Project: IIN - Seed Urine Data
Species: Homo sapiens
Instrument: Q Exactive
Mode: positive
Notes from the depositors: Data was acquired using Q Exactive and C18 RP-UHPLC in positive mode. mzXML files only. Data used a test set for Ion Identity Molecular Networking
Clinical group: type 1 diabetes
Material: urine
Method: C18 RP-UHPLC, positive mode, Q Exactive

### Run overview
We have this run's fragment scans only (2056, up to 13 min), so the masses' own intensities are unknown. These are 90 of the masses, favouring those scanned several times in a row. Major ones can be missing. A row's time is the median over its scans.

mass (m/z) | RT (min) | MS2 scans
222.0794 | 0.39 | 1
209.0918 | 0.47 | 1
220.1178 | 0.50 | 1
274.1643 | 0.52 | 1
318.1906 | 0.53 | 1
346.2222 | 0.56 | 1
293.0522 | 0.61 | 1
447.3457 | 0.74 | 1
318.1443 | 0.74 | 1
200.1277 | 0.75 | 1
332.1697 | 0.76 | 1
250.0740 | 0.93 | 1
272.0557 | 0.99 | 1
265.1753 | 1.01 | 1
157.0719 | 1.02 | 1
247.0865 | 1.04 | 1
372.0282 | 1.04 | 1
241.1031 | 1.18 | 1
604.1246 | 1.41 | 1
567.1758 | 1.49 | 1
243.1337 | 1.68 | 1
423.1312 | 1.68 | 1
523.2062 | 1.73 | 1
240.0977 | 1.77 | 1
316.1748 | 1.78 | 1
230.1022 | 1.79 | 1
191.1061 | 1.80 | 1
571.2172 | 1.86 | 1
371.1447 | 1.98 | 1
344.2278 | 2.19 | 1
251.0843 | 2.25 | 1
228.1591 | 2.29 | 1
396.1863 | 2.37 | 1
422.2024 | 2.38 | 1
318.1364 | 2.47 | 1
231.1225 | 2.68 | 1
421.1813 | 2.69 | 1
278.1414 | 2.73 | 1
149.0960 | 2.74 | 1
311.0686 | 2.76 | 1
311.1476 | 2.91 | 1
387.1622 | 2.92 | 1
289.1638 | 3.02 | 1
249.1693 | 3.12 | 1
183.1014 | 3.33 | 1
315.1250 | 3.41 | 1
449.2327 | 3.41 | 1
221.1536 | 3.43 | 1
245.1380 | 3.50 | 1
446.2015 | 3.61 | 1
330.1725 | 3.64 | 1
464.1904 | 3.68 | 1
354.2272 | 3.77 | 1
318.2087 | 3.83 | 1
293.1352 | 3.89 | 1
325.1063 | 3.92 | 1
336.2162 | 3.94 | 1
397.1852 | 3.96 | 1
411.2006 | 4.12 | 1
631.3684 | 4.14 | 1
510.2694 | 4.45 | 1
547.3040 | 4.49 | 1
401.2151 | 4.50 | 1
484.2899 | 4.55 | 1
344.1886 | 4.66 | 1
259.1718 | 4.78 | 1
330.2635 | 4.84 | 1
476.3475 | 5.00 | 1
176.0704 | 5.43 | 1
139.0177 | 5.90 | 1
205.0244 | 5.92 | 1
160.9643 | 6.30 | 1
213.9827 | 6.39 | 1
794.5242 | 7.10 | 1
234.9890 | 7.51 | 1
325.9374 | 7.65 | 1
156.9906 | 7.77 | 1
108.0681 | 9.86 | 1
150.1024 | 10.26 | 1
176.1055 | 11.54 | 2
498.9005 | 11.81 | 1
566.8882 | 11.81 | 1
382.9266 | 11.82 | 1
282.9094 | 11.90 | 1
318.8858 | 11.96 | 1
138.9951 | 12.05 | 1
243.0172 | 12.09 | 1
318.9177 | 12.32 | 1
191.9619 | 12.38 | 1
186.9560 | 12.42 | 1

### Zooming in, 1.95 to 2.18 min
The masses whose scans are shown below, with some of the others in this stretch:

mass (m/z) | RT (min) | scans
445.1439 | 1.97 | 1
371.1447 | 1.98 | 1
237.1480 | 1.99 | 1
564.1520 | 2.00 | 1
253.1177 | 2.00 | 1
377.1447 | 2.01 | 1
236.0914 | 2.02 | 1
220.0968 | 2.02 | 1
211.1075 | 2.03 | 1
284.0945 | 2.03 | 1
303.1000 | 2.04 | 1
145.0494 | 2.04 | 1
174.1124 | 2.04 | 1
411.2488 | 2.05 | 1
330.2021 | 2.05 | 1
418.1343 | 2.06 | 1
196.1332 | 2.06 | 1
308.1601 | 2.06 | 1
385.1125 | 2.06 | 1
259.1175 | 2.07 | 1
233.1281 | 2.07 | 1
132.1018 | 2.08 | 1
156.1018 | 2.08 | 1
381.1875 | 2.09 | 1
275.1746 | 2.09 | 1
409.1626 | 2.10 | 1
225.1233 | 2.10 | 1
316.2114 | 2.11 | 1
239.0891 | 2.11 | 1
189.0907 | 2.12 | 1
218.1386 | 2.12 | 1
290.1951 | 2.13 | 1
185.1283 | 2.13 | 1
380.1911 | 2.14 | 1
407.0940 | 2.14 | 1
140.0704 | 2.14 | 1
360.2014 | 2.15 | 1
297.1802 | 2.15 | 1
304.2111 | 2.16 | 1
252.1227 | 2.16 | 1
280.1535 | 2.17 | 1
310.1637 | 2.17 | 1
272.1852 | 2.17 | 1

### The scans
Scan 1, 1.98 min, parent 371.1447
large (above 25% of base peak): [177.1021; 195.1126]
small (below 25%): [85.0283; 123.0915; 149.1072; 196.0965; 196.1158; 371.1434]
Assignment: Mass differences fit C6H8O6 to 195.1126. Fragments with one fitting formula: 149.1072 C9H13N2+. Tentative formulas, best first: C17H27N2O3S2+ 0.10. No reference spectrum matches.

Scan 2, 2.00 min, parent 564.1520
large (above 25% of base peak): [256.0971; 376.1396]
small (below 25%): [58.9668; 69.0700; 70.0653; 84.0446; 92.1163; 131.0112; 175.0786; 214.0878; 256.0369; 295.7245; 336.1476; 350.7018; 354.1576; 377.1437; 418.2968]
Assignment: Fragments with one fitting formula: 70.0653 C4H8N+, 69.0700 C5H9+. Formula: undetermined. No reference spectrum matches.

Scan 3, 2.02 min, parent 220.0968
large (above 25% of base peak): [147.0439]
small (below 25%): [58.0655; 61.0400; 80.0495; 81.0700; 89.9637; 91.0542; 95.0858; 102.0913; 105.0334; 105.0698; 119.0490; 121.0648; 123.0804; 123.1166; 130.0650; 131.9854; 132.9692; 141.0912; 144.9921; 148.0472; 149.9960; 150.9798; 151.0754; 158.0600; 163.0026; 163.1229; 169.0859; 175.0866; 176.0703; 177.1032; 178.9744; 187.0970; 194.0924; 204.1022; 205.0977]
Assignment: Best ion formula, uncertain: C12H14NO3+.
Peak formulas, by exact mass:
- m/z 158.0600 C10H8NO+
- m/z 151.0754 C9H11O2+
- m/z 147.0439 C9H7O2+
- m/z 123.0804 C8H11O+
- m/z 121.0648 C8H9O+
- m/z 119.0490 C8H7O+
- m/z 105.0698 C8H9+
- m/z 105.0334 C7H5O+
- m/z 81.0700 C6H9+
- m/z 80.0495 C5H6N+
- m/z 58.0655 C3H8N+

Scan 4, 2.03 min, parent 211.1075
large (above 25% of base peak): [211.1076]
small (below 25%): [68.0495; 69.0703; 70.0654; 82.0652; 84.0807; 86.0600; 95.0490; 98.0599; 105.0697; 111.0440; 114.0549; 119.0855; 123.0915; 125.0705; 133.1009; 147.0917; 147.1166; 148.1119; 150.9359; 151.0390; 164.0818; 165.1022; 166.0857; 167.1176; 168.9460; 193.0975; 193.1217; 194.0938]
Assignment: Composition C10H15N2O3+; not identified further.
Peak formulas, by exact mass:
- m/z 211.1076 precursor
- m/z 165.1022 C9H13N2O+
- m/z 151.0390 C8H7O3+
- m/z 123.0915 C7H11N2+
- m/z 114.0549 C5H8NO2+
- m/z 98.0599 C5H8NO+
- m/z 86.0600 C4H8NO+
- m/z 84.0807 C5H10N+
- m/z 70.0654 C4H8N+

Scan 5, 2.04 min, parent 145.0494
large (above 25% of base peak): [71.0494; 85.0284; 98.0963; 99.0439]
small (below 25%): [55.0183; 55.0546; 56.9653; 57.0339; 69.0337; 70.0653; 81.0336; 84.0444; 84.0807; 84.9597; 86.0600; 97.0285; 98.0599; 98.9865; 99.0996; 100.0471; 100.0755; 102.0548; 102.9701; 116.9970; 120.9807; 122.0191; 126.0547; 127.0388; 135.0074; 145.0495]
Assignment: Composition C6H9O4+; not identified further.
Peak formulas, by exact mass:
- m/z 145.0495 precursor
- m/z 127.0388 C6H7O3+
- m/z 99.0439 C5H7O2+
- m/z 85.0284 C4H5O2+
- m/z 81.0336 C5H5O+
- m/z 71.0494 C4H7O+
- m/z 69.0337 C4H5O+
- m/z 57.0339 C3H5O+

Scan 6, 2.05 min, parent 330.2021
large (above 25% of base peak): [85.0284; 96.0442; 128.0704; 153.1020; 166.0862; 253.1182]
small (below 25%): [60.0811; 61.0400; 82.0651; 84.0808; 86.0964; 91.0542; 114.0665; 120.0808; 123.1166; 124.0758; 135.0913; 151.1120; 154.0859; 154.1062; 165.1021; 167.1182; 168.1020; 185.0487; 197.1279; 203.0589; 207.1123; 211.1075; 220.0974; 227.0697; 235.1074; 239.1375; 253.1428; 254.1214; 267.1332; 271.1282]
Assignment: C15H28N3O5+; most likely C15H27N3O5 as [M+H]+. No structure assigned.
Peak formulas, by exact mass:
- m/z 271.1282 C12H19N2O5+
- m/z 253.1428 C14H21O4+
- m/z 253.1182 C12H17N2O4+
- m/z 235.1074 C12H15N2O3+
- m/z 220.0974 C12H14NO3+
- m/z 211.1075 C10H15N2O3+
- m/z 197.1279 C10H17N2O2+
- m/z 168.1020 C9H14NO2+
- m/z 167.1182 C9H15N2O+
- m/z 166.0862 C9H12NO2+
- m/z 165.1021 C9H13N2O+
- m/z 154.0859 C8H12NO2+
- m/z 153.1020 C8H13N2O+
- m/z 151.1120 C10H15O+
- m/z 135.0913 C8H11N2+
- m/z 128.0704 C6H10NO2+
- m/z 124.0758 C7H10NO+
- m/z 123.1166 C9H15+
- m/z 120.0808 C8H10N+
- m/z 114.0665 C4H8N3O+
- m/z 96.0442 C5H6NO+
- m/z 91.0542 C7H7+
- m/z 86.0964 C5H12N+
- m/z 85.0284 C4H5O2+
- m/z 84.0808 C5H10N+
- m/z 82.0651 C5H8N+
- m/z 60.0811 C3H10N+

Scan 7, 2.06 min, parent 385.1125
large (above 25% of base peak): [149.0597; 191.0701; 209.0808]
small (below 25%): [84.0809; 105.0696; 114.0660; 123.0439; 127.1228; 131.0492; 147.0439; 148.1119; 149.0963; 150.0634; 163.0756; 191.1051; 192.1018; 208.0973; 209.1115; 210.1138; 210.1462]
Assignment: Mass differences fit C6H8O6 to 209.0808. Fragments with one fitting formula: 127.1228 C7H15N2+, 123.0439 C7H7O2+, 84.0809 C5H10N+. Formula: undetermined. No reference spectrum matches.

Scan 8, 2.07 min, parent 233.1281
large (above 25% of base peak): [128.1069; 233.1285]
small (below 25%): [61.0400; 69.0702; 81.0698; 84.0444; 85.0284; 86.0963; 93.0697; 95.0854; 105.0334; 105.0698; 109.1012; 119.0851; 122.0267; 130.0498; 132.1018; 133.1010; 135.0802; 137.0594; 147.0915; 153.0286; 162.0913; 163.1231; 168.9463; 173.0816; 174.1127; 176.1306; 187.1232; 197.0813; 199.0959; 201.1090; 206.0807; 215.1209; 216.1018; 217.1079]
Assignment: C13H17N2O2+; most likely C13H16N2O2 as [M+H]+. No structure assigned.
Peak formulas, by exact mass:
- m/z 233.1285 precursor
- m/z 216.1018 C13H14NO2+
- m/z 187.1232 C12H15N2+
- m/z 163.1231 C10H15N2+
- m/z 162.0913 C10H12NO+
- m/z 147.0915 C9H11N2+
- m/z 137.0594 C8H9O2+
- m/z 135.0802 C9H11O+
- m/z 133.1010 C10H13+
- m/z 128.1069 C7H14NO+
- m/z 119.0851 C9H11+
- m/z 109.1012 C8H13+
- m/z 105.0698 C8H9+
- m/z 105.0334 C7H5O+
- m/z 95.0854 C7H11+
- m/z 93.0697 C7H9+
- m/z 86.0963 C5H12N+
- m/z 85.0284 C4H5O2+
- m/z 84.0444 C4H6NO+
- m/z 81.0698 C6H9+
- m/z 69.0702 C5H9+
Candidates, with the chance of each:
- Mofebutazone, CCCCC1C(=O)NN(c2ccccc2)C1=O as [M+H]+: 0.17
- Heptabarb, CCC1(C2=CCCCCC2)C(=O)NC(=O)NC1=O as [M+H-H2O]+: 0.03
- none of these: 0.80

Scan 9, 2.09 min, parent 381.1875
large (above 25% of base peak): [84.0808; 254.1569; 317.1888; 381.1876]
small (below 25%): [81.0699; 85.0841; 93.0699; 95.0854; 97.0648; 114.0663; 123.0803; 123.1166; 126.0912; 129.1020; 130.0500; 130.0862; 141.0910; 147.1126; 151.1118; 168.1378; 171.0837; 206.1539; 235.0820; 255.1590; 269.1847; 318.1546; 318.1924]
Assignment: Tentative formulas, best first: C16H33N2O4S2+ 0.57. If right, neutral C16H32N2O4S2, [M+H]+. Under C16H33N2O4S2+: fragment formulas: 318.1546 C15H28NO2S2+, 317.1888 C15H29N2O3S+, 254.1569 C14H24NOS+, 235.0820 C10H19O2S2+, 206.1539 C13H20NO+, 171.0837 C9H15OS+, 147.1126 C6H15N2O2+, 141.0910 C8H13O2+, 130.0862 C6H12NO2+, 123.0803 C8H11O+, 97.0648 C6H9O+, 95.0854 C7H11+, 84.0808 C5H10N+, 81.0699 C6H9+. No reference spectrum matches.

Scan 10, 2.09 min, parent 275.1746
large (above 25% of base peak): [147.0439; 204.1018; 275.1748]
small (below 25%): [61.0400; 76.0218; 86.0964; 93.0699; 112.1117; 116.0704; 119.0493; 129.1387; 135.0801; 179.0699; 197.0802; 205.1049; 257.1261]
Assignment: [M+H]+ of C16H22N2O2, probably O=C(C=Cc1ccc(O)cc1)NCCCN1CCCC1.
Peak formulas, by exact mass:
- m/z 275.1748 precursor
- m/z 204.1018 C12H14NO2+ (*CCCNC(=O)C=Cc1ccc(O)cc1)
- m/z 147.0439 C9H7O2+ coumaroyl acylium
- m/z 129.1387 C7H17N2+ (*NCCCN1CCCC1)
Candidates for C16H22N2O2 [M+H]+, with the chance of each:
- O=C(C=Cc1ccc(O)cc1)NCCCN1CCCC1: 0.72
- none of these: 0.28

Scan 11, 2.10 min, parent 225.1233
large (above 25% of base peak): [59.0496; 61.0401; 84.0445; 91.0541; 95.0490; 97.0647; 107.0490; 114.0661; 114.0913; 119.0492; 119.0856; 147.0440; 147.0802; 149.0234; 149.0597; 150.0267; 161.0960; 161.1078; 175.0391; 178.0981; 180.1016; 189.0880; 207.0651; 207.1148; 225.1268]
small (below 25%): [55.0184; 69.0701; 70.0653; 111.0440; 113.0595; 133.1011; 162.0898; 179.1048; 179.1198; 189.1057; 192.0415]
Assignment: Mass differences fit CH3NO to 180.1016, CH2O2 + H2O to 161.1078. Fragments with one fitting formula: 161.1078 C10H13N2+, 133.1011 C10H13+, 119.0856 C9H11+, 114.0913 C6H12NO+, 113.0595 C6H9O2+, 111.0440 C6H7O2+, 107.0490 C7H7O+, 97.0647 C6H9O+, 95.0490 C6H7O+, 91.0541 C7H7+, 84.0445 C4H6NO+, 70.0653 C4H8N+, 69.0701 C5H9+, 59.0496 C3H7O+, 55.0184 C3H3O+. Often a marker: 91.0541 (benzyl or tropylium), 84.0445 (glutamate or glutamine fragment), 70.0653 (proline immonium); isomers are possible. Formula: undetermined. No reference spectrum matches.

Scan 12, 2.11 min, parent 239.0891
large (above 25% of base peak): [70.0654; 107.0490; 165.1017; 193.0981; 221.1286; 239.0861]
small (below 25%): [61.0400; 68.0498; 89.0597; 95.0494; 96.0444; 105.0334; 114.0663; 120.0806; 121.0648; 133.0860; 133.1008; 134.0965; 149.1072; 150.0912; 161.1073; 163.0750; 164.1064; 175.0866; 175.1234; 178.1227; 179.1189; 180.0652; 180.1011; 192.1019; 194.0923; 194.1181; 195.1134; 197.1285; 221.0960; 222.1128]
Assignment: Fragments with one fitting formula: 134.0965 C9H12N+, 133.1008 C10H13+, 133.0860 C6H13O3+, 120.0806 C8H10N+, 114.0663 C4H8N3O+, 96.0444 C5H6NO+, 95.0494 C6H7O+, 89.0597 C4H9O2+, 70.0654 C4H8N+, 68.0498 C4H6N+. Often a marker: 133.0860 (polyethylene glycol unit), 89.0597 (polyethylene glycol unit), 70.0654 (proline immonium); isomers are possible. Formula: undetermined. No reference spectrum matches.

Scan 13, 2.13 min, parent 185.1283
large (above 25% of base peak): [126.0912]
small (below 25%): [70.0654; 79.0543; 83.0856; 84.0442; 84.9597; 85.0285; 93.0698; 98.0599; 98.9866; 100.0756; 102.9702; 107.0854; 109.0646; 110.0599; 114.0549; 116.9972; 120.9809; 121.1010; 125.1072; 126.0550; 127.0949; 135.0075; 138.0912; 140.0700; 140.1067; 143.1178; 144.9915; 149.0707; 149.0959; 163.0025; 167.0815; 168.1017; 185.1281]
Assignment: C9H17N2O2+; most likely C9H16N2O2 as [M+H]+. No structure assigned.
Peak formulas, by exact mass:
- m/z 185.1281 precursor
- m/z 168.1017 C9H14NO2+
- m/z 143.1178 C7H15N2O+
- m/z 126.0912 C7H12NO+
- m/z 126.0550 C6H8NO2+
- m/z 125.1072 C7H13N2+
- m/z 107.0854 C8H11+
- m/z 100.0756 C5H10NO+
- m/z 98.0599 C5H8NO+
Candidates for C9H16N2O2 [M+H]+, with the chance of each:
- N-[3-(2-oxopyrrolidin-1-yl)propyl]acetamide, CC(=O)NCCCN1CCCC1=O: 0.26
- none of these: 0.74

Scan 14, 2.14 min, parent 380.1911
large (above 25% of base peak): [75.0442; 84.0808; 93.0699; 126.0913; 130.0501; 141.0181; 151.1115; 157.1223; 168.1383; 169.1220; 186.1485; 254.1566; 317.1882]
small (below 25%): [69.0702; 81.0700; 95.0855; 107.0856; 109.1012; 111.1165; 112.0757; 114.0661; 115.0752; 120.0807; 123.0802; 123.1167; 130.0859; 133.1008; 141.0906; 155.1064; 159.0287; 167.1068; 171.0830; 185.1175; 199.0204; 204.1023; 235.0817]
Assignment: Composition C16H30NO9+; not identified further. This scan alone may not settle the call.
Peak formulas, by exact mass:
- m/z 235.0817 C9H15O7+
- m/z 204.1023 C12H14NO2+
- m/z 186.1485 C10H20NO2+
- m/z 185.1175 C10H17O3+
- m/z 169.1220 C10H17O2+
- m/z 168.1383 C10H18NO+
- m/z 167.1068 C10H15O2+
- m/z 159.0287 C6H7O5+
- m/z 157.1223 C9H17O2+
- m/z 155.1064 C9H15O2+
- m/z 151.1115 C10H15O+
- m/z 141.0906 C8H13O2+
- m/z 141.0181 C6H5O4+
- m/z 133.1008 C10H13+
- m/z 123.1167 C9H15+
- m/z 123.0802 C8H11O+
- m/z 115.0752 C6H11O2+
- m/z 111.1165 C8H15+
- m/z 109.1012 C8H13+
- m/z 107.0856 C8H11+
- m/z 95.0855 C7H11+
- m/z 93.0699 C7H9+
- m/z 81.0700 C6H9+
- m/z 75.0442 C3H7O2+
- m/z 69.0702 C5H9+

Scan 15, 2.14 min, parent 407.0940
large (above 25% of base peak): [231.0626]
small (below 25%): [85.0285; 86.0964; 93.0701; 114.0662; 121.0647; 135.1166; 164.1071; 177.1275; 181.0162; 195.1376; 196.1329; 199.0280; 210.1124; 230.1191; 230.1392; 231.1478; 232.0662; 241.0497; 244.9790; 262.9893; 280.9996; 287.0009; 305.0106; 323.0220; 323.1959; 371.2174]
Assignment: C17H20NaO10+; most likely C17H20O10 as [M+Na]+. No structure assigned.
Peak formulas, by exact mass:
- m/z 231.0626 C11H12NaO4+
- m/z 177.1275 C12H17O+
- m/z 135.1166 C10H15+
- m/z 121.0647 C8H9O+
- m/z 85.0285 C4H5O2+

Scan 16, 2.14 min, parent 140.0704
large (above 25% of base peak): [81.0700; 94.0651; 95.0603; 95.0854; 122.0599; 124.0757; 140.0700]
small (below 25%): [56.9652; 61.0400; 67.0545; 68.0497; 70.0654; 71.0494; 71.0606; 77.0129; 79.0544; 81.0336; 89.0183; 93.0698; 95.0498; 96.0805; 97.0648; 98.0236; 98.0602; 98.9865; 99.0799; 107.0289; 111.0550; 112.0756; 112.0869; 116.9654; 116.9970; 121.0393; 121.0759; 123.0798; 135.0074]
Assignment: Composition C7H10NO2+; not identified further.

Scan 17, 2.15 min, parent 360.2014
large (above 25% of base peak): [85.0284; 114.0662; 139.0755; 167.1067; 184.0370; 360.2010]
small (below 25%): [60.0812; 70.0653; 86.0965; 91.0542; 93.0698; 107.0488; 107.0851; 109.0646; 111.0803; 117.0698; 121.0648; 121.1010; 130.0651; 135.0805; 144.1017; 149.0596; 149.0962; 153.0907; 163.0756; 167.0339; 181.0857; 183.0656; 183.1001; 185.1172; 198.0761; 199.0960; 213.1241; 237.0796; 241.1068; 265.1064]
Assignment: A weak lead: CAR 10:2;O3, C17H29NO7, [M+H]+.
Peak formulas, by exact mass:
- m/z 360.2010 precursor
- m/z 265.1064 C14H17O5+
- m/z 241.1068 C12H17O5+
- m/z 199.0960 C10H15O4+
- m/z 198.0761 C9H12NO4+
- m/z 185.1172 C10H17O3+
- m/z 184.0370 C8H8O5+•
- m/z 183.0656 C9H11O4+
- m/z 181.0857 C10H13O3+
- m/z 167.1067 C10H15O2+
- m/z 167.0339 C8H7O4+
- m/z 163.0756 C10H11O2+
- m/z 153.0907 C9H13O2+
- m/z 149.0962 C10H13O+
- m/z 149.0596 C9H9O2+
- m/z 144.1017 C7H14NO2+
- m/z 139.0755 C8H11O2+
- m/z 135.0805 C9H11O+
- m/z 130.0651 C9H8N+
- m/z 121.1010 C9H13+
- m/z 121.0648 C8H9O+
- m/z 117.0698 C9H9+
- m/z 111.0803 C7H11O+
- m/z 109.0646 C7H9O+
- m/z 107.0851 C8H11+
- m/z 107.0488 C7H7O+
- m/z 93.0698 C7H9+
- m/z 91.0542 C7H7+
- m/z 86.0965 C5H12N+
- m/z 85.0284 C4H5O2+
- m/z 70.0653 C4H8N+
- m/z 60.0812 C3H10N+

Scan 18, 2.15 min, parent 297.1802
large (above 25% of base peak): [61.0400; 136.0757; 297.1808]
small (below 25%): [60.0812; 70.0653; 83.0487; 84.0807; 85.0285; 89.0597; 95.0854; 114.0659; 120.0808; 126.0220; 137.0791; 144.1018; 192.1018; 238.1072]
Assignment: Best ion formula, uncertain: C15H25N2O4+. Another ion of the same compound would help confirm this.
Peak formulas, by exact mass:
- m/z 297.1808 precursor
- m/z 238.1072 C12H16NO4+
- m/z 136.0757 C8H10NO+
- m/z 120.0808 C8H10N+
- m/z 85.0285 C4H5O2+
- m/z 60.0812 C3H10N+

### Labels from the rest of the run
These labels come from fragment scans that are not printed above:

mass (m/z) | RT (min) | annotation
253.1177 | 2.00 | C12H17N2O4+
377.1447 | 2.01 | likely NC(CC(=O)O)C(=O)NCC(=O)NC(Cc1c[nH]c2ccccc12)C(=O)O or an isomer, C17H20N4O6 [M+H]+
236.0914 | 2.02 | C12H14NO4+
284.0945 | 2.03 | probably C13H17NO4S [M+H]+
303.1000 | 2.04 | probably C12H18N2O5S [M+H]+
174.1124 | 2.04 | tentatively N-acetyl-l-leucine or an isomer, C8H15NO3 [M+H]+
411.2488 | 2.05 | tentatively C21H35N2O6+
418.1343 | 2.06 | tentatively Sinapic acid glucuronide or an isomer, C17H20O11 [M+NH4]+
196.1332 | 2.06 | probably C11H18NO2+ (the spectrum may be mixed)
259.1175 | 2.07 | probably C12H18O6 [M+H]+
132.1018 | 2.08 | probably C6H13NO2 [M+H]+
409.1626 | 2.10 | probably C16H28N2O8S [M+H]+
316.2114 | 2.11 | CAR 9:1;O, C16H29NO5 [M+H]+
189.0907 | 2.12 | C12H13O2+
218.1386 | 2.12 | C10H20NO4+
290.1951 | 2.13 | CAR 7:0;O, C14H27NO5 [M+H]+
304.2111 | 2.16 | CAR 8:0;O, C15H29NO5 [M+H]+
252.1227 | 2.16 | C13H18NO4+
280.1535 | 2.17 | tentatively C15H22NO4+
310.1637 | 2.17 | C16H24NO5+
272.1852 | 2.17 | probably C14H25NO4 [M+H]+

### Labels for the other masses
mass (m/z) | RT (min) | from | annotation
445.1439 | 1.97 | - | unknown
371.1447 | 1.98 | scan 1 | unknown
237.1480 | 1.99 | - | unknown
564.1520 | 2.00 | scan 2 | unknown
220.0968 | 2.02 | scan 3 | tentatively C12H14NO3+
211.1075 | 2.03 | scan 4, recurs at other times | C10H15N2O3+ (perhaps background, or a peak's tail)
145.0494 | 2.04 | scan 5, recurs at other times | C6H9O4+ (perhaps background, or a peak's tail)
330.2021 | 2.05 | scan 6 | probably C15H27N3O5 [M+H]+
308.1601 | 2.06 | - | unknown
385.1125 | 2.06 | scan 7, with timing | probably [M+H]+ of the molecule that gives 407.0940 (C17H20O10)
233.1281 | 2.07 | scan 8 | probably C13H16N2O2 [M+H]+
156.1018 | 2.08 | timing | probably [M+H-H2O]+ of the molecule that gives 174.1124 (tentatively N-acetyl-l-leucine or an isomer)
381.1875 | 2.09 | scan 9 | unknown
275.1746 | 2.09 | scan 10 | likely O=C(C=Cc1ccc(O)cc1)NCCCN1CCCC1, C16H22N2O2 [M+H]+
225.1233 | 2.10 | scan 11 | unknown
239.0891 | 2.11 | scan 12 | unknown
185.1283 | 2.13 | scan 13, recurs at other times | probably C9H16N2O2 [M+H]+ (perhaps background, or a peak's tail)
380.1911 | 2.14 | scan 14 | probably C16H30NO9+
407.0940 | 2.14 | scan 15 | probably C17H20O10 [M+Na]+
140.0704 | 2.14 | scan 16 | probably C7H10NO2+
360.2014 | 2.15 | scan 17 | tentatively CAR 10:2;O3, C17H29NO7 [M+H]+
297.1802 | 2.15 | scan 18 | tentatively C15H25N2O4+

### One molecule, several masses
- At 2.04 min, 2 masses probably come from one molecule, tentatively N-acetyl-l-leucine or an isomer (C8H15NO3): 174.1124 [M+H]+ and 156.1018 [M+H-H2O]+.
- At 2.14 min, 2 masses probably come from one molecule, C17H20O10: 407.0940 [M+Na]+ and 385.1125 [M+H]+.